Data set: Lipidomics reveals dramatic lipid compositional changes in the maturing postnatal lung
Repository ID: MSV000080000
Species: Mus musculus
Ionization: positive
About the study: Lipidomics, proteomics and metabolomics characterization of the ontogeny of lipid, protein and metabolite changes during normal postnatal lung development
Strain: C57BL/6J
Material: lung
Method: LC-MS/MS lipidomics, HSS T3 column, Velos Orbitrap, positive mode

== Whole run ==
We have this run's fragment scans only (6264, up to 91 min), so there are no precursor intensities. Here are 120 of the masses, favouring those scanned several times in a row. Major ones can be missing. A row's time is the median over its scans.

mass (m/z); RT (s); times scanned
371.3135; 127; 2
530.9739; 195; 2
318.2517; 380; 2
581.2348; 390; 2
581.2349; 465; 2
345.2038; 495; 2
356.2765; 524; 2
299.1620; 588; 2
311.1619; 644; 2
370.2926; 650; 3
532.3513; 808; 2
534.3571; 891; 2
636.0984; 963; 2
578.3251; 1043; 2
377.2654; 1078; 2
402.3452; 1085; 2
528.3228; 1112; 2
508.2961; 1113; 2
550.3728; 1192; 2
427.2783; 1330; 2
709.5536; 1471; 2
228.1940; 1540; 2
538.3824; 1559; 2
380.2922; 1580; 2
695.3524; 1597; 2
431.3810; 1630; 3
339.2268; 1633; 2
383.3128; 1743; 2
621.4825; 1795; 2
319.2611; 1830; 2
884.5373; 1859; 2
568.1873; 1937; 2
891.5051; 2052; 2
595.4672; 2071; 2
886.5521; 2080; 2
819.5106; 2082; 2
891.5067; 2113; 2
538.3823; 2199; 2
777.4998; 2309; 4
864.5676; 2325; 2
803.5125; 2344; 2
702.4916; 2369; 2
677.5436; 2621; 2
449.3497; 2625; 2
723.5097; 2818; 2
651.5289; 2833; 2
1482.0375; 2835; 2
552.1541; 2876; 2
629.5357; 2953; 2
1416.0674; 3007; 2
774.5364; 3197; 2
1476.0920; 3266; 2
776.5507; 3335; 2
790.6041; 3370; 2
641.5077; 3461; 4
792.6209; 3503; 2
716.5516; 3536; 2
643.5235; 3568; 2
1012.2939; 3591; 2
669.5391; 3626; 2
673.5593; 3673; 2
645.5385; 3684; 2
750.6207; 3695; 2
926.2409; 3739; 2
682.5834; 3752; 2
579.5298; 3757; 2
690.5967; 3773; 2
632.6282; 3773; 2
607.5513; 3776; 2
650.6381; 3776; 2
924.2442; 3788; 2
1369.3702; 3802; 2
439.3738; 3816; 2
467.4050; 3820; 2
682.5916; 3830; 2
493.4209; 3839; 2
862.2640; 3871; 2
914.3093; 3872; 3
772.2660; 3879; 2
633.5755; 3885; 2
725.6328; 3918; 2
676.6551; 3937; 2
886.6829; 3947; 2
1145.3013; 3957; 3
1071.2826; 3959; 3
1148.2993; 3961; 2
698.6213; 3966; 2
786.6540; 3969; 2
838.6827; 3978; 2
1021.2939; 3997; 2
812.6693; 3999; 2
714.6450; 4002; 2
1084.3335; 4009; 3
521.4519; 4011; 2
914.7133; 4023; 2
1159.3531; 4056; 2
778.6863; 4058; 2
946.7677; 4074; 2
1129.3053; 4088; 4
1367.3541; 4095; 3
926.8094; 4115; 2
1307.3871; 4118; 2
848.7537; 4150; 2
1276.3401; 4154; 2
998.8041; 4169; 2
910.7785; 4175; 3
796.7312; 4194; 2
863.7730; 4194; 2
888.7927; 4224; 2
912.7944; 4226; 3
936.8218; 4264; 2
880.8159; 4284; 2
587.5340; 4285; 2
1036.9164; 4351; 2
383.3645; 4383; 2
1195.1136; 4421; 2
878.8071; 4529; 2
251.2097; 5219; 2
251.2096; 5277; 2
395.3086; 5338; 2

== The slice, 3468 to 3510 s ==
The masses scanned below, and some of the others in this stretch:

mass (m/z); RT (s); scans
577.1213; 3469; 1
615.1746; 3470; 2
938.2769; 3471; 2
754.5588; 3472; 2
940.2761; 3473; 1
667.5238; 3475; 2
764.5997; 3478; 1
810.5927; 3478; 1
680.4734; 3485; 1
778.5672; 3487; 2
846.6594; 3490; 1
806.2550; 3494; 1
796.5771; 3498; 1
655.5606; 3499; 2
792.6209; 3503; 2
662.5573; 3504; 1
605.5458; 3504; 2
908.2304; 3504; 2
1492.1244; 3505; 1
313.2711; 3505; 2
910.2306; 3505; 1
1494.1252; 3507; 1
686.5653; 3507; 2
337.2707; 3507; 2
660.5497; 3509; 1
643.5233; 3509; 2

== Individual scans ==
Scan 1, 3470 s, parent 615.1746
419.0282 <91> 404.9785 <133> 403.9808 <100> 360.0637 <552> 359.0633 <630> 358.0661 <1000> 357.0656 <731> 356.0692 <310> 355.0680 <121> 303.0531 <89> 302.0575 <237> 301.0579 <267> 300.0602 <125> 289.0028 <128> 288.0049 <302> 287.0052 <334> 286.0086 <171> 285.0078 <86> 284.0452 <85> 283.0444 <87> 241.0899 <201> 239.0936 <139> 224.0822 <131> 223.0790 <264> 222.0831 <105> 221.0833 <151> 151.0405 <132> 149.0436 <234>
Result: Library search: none. Tentative formulas, best first: C33H31N2O8S+, score 0.16.

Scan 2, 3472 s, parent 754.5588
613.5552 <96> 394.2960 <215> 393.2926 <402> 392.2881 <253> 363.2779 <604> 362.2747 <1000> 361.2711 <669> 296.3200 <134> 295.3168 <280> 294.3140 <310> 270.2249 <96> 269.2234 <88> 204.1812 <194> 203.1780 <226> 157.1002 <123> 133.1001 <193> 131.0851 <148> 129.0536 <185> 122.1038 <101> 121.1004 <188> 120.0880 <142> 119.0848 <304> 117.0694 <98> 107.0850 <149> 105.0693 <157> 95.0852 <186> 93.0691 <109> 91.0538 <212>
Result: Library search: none. No confident formula. By mass alone: 157.1002 C12H13+, 133.1001 C10H13+, 131.0851 C10H11+, 121.1004 C9H13+, 119.0848 C9H11+, 117.0694 C9H9+, 107.0850 C8H11+, 105.0693 C8H9+, 95.0852 C7H11+, 93.0691 C7H9+, 91.0538 C7H7+. Often a marker: 91.0538 (benzyl or tropylium); isomers are possible.

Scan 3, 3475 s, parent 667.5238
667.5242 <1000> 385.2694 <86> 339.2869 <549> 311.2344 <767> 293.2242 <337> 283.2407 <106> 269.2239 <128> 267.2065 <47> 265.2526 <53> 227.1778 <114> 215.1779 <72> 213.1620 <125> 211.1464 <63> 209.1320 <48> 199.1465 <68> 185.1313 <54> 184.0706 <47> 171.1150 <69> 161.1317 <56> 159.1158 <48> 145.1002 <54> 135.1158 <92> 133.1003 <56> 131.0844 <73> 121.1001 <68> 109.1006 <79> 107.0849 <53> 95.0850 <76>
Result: Likely formula C43H70O5 ([M+H]+, ion C43H71O5+). (p = 0.80).
Assigned peaks: 95.0850 C7H11+; 107.0849 C8H11+; 109.1006 C8H13+; 121.1001 C9H13+; 131.0844 C10H11+; 133.1003 C10H13+; 135.1158 C10H15+; 145.1002 C11H13+; 159.1158 C12H15+; 161.1317 C12H17+; 171.1150 C13H15+; 185.1313 C14H17+; 199.1465 C15H19+; 209.1320 C16H17+; 211.1464 C16H19+; 213.1620 C16H21+; 215.1779 C16H23+; 227.1778 C17H23+; 269.2239 C20H29+; 283.2407 C21H31+; 293.2242 C22H29+; 311.2344 C22H31O+; 339.2869 C21H39O3+; 667.5242 precursor

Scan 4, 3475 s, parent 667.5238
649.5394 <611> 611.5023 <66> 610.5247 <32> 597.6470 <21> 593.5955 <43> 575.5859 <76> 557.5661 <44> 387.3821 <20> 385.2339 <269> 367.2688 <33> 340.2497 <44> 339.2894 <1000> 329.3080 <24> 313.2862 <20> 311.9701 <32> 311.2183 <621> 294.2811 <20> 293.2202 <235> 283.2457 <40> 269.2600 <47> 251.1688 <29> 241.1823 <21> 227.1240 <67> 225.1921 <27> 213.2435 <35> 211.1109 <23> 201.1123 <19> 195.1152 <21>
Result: Tentative composition C43H71O5+. A better scan would help confirm this.

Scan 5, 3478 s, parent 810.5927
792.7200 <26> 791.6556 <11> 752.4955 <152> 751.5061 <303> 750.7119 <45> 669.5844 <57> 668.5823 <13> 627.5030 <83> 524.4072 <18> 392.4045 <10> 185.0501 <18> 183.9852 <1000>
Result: Tentative composition C46H85NO8P+. A better scan would help confirm this. Some main peaks are unassigned, so the spectrum may be mixed.

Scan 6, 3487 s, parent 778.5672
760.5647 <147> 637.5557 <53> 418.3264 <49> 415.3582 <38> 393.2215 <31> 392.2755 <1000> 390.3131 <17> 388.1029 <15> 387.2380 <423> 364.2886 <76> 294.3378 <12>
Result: Tentatively the lipid PE O-40:6 (C45H80NO7P, [M+H]+). A better scan would help confirm this. (p = 0.56).
Assigned peaks: 387.2380 C23H33NO4+•; 392.2755 C23H38NO4+

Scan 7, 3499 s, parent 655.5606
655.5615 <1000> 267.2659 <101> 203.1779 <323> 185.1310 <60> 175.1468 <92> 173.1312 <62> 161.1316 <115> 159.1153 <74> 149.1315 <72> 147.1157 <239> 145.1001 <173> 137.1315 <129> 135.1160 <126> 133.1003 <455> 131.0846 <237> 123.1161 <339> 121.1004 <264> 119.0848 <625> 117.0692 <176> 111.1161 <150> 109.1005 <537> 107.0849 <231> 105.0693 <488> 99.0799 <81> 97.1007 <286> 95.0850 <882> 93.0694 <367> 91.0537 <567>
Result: Likely formula C43H76O5 ([M+H-H2O]+, ion C43H75O4+). (p = 0.97).
Assigned peaks: 91.0537 C7H7+; 93.0694 C7H9+; 95.0850 C7H11+; 97.1007 C7H13+; 99.0799 C6H11O+; 105.0693 C8H9+; 107.0849 C8H11+; 109.1005 C8H13+; 111.1161 C8H15+; 117.0692 C9H9+; 119.0848 C9H11+; 121.1004 C9H13+; 123.1161 C9H15+; 131.0846 C10H11+; 133.1003 C10H13+; 135.1160 C10H15+; 137.1315 C10H17+; 145.1001 C11H13+; 147.1157 C11H15+; 149.1315 C11H17+; 159.1153 C12H15+; 161.1316 C12H17+; 173.1312 C13H17+; 175.1468 C13H19+; 185.1310 C14H17+; 203.1779 C15H23+; 267.2659 C18H35O+; 655.5615 precursor

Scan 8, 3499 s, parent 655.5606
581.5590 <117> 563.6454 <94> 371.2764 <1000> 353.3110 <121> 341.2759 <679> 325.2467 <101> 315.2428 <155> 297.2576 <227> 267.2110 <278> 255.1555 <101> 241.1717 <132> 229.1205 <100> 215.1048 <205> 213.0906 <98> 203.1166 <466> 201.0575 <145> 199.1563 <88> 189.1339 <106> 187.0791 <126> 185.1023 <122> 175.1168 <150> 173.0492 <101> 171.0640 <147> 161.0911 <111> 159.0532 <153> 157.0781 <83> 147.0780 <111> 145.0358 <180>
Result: Ion formula C43H75O4+; adduct and structure open. A better scan would help confirm this. Some main peaks are unassigned, so the spectrum may be mixed.

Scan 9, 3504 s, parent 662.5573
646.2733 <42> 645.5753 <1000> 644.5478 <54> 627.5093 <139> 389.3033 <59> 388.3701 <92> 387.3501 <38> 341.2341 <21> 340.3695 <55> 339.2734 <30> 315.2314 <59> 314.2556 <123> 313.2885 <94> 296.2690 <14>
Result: Tentative composition C41H74NO5+. What was isolated is the M+2 isotope of that ion.

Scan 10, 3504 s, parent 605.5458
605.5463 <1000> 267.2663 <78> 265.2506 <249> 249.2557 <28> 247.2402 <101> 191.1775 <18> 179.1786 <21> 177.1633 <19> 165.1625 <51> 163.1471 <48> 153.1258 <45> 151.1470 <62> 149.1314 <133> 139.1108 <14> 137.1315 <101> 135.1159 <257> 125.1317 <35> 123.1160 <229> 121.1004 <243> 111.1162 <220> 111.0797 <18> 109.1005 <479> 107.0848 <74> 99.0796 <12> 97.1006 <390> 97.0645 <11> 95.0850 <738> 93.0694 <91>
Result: Ion formula C39H73O4+; adduct and structure open. (p = 1.00).
Assigned peaks: 93.0694 C7H9+; 95.0850 C7H11+; 97.1006 C7H13+; 107.0848 C8H11+; 109.1005 C8H13+; 111.1162 C8H15+; 121.1004 C9H13+; 123.1160 C9H15+; 125.1317 C9H17+; 135.1159 C10H15+; 137.1315 C10H17+; 149.1314 C11H17+; 151.1470 C11H19+; 153.1258 C10H17O+; 163.1471 C12H19+; 165.1625 C12H21+; 247.2402 C18H31+; 265.2506 C18H33O+; 267.2663 C18H35O+; 605.5463 precursor

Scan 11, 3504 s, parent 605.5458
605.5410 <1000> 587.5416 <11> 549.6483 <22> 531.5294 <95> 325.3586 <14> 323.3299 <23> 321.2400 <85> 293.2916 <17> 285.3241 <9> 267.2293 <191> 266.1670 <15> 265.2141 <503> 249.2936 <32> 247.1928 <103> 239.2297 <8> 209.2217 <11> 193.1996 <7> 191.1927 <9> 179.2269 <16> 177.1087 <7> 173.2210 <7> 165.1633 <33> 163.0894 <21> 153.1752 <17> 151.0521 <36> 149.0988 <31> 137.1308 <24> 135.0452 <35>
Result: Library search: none. Tentative formulas, best first: C39H73O4+, score 0.79. The first would be C39H72O4 as [M+H]+. Under C39H73O4+: assigned ions: 323.3299 C22H43O+, 321.2400 C20H33O3+, 267.2293 C17H31O2+, 265.2141 C17H29O2+, 165.1633 C12H21+, 137.1308 C10H17+.

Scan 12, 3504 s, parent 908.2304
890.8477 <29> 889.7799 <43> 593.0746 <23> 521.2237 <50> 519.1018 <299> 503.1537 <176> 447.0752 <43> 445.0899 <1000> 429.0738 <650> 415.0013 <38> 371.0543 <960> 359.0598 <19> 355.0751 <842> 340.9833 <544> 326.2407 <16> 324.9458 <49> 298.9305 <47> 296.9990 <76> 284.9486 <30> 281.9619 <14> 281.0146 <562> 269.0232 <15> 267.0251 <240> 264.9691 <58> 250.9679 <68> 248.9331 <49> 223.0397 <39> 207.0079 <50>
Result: Likely siloxane background ion. A better scan would help confirm this. (p = 0.93)

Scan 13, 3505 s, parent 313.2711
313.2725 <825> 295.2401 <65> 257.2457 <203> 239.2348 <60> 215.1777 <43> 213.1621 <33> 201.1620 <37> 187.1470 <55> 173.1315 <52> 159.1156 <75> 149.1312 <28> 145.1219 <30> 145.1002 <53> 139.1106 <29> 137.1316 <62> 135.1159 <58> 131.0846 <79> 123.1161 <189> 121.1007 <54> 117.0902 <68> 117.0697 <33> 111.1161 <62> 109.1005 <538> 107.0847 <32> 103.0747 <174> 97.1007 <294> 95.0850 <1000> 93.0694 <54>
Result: Probably MG 16:0, C19H38O4, as [M+H-H2O]+. (p = 0.70).
Assigned peaks: 93.0694 C7H9+; 95.0850 C7H11+; 97.1007 C7H13+; 103.0747 C5H11O2+; 109.1005 C8H13+; 111.1161 C8H15+; 117.0902 C6H13O2+; 121.1007 C9H13+; 123.1161 C9H15+; 131.0846 C10H11+; 135.1159 C10H15+; 137.1316 C10H17+; 145.1002 C11H13+; 159.1156 C12H15+; 215.1777 C16H23+; 239.2348 C16H31O+ loss of C3H6O2; 257.2457 C16H33O2+ loss of C3H4O; 313.2725 precursor

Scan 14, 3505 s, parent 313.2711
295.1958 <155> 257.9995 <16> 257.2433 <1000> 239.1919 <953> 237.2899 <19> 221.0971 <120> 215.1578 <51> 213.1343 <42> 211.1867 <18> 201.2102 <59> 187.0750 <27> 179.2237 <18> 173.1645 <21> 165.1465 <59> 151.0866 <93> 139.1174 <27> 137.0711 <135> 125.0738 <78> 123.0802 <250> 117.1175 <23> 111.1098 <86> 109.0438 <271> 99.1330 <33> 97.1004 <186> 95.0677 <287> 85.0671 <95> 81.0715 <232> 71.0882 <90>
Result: Tentative composition C19H37O3+. Some main peaks are unassigned, so the spectrum may be mixed.

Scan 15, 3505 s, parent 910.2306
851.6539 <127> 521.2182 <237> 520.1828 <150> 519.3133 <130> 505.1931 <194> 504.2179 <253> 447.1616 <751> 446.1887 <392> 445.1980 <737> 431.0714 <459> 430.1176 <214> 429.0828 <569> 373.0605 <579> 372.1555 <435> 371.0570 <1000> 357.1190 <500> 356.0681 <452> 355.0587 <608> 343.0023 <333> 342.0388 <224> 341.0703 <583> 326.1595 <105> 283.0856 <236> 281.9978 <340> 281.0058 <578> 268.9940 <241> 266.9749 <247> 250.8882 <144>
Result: Likely siloxane background ion. A better scan would help confirm this. (p = 0.93)

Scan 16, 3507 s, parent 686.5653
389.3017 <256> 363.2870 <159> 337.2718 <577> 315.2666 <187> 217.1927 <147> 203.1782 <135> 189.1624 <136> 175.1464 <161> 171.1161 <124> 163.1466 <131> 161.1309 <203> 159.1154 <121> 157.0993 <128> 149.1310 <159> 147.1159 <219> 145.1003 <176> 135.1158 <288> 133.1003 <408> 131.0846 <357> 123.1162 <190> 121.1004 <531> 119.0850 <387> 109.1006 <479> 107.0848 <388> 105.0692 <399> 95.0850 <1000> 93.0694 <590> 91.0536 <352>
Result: Likely formula C43H72O5 ([M+NH4]+, ion C43H76NO5+). (p = 0.97). Class: Glycerolipids.
Assigned peaks: 91.0536 C7H7+; 93.0694 C7H9+; 95.0850 C7H11+; 105.0692 C8H9+; 107.0848 C8H11+; 109.1006 C8H13+; 119.0850 C9H11+; 121.1004 C9H13+; 123.1162 C9H15+; 131.0846 C10H11+; 133.1003 C10H13+; 135.1158 C10H15+; 145.1003 C11H13+; 147.1159 C11H15+; 149.1310 C11H17+; 157.0993 C12H13+; 159.1154 C12H15+; 161.1309 C12H17+; 163.1466 C12H19+; 171.1161 C13H15+; 175.1464 C13H19+; 189.1624 C14H21+; 203.1782 C15H23+; 315.2666 C22H35O+; 337.2718 C21H37O3+; 363.2870 C23H39O3+; 389.3017 C25H41O3+

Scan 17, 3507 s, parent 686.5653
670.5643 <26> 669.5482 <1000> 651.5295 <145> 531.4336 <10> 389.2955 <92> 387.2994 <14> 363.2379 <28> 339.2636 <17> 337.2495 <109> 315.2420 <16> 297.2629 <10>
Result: Tentative composition C43H76NO5+.

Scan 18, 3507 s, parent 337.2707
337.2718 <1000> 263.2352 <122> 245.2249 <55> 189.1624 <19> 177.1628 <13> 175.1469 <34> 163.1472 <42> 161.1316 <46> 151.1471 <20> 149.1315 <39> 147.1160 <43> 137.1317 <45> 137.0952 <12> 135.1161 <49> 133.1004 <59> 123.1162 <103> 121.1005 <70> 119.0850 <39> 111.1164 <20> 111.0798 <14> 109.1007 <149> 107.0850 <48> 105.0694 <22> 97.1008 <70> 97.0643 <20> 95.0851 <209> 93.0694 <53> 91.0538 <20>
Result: Ion formula C21H37O3+; adduct and structure open. (p = 1.00).
Assigned peaks: 91.0538 C7H7+; 93.0694 C7H9+; 95.0851 C7H11+; 97.0643 C6H9O+; 97.1008 C7H13+; 105.0694 C8H9+; 107.0850 C8H11+; 109.1007 C8H13+; 111.0798 C7H11O+; 111.1164 C8H15+; 119.0850 C9H11+; 121.1005 C9H13+; 123.1162 C9H15+; 133.1004 C10H13+; 135.1161 C10H15+; 137.0952 C9H13O+; 137.1317 C10H17+; 147.1160 C11H15+; 149.1315 C11H17+; 151.1471 C11H19+; 161.1316 C12H17+; 163.1472 C12H19+; 175.1469 C13H19+; 177.1628 C13H21+; 189.1624 C14H21+; 245.2249 C18H29+ loss of C3H8O3; 263.2352 C18H31O+ loss of C3H6O2; 337.2718 precursor

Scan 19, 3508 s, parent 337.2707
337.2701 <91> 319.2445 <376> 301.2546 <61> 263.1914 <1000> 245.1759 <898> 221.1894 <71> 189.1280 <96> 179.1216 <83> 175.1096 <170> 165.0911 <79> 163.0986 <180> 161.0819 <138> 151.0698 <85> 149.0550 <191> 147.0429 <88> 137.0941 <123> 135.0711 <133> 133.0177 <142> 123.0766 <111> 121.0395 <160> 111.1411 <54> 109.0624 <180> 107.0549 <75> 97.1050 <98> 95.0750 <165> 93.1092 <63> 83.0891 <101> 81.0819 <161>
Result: Ion formula C21H37O3+; adduct and structure open. A better scan would help confirm this. Some main peaks are unassigned, so the spectrum may be mixed.

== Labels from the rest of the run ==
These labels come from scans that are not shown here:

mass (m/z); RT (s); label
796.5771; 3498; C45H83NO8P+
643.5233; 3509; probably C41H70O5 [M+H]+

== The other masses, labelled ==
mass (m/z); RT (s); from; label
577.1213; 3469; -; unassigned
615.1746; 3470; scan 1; unassigned
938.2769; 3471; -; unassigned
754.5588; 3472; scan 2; unassigned
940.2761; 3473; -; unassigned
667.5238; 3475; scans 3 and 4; probably C43H70O5 [M+H]+
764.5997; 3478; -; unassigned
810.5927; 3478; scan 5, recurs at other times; tentatively C46H85NO8P+ (the spectrum may be mixed) (perhaps background, or a peak's tail)
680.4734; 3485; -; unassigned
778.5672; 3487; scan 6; tentatively PE O-40:6, C45H80NO7P [M+H]+
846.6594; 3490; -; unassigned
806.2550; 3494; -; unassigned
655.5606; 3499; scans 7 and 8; probably C43H76O5 [M+H-H2O]+
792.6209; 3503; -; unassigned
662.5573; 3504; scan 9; perhaps an isotope peak of C41H74NO5+
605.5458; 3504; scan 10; C39H73O4+
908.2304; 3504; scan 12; probably a siloxane background ion
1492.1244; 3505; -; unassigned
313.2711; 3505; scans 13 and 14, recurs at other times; likely MG 16:0, C19H38O4 [M+H-H2O]+ (perhaps background, or a peak's tail)
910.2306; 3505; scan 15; probably a siloxane background ion
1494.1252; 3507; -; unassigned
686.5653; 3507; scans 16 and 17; probably C43H72O5 [M+NH4]+
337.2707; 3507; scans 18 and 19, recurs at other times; C21H37O3+ (perhaps background, or a peak's tail)
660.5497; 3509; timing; probably [M+NH4]+ of the molecule that gives 643.5233 (C41H70O5)

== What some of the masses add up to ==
- At 3509 s, 2 masses probably come from one molecule, C41H70O5: 643.5233 [M+H]+ and 660.5497 [M+NH4]+.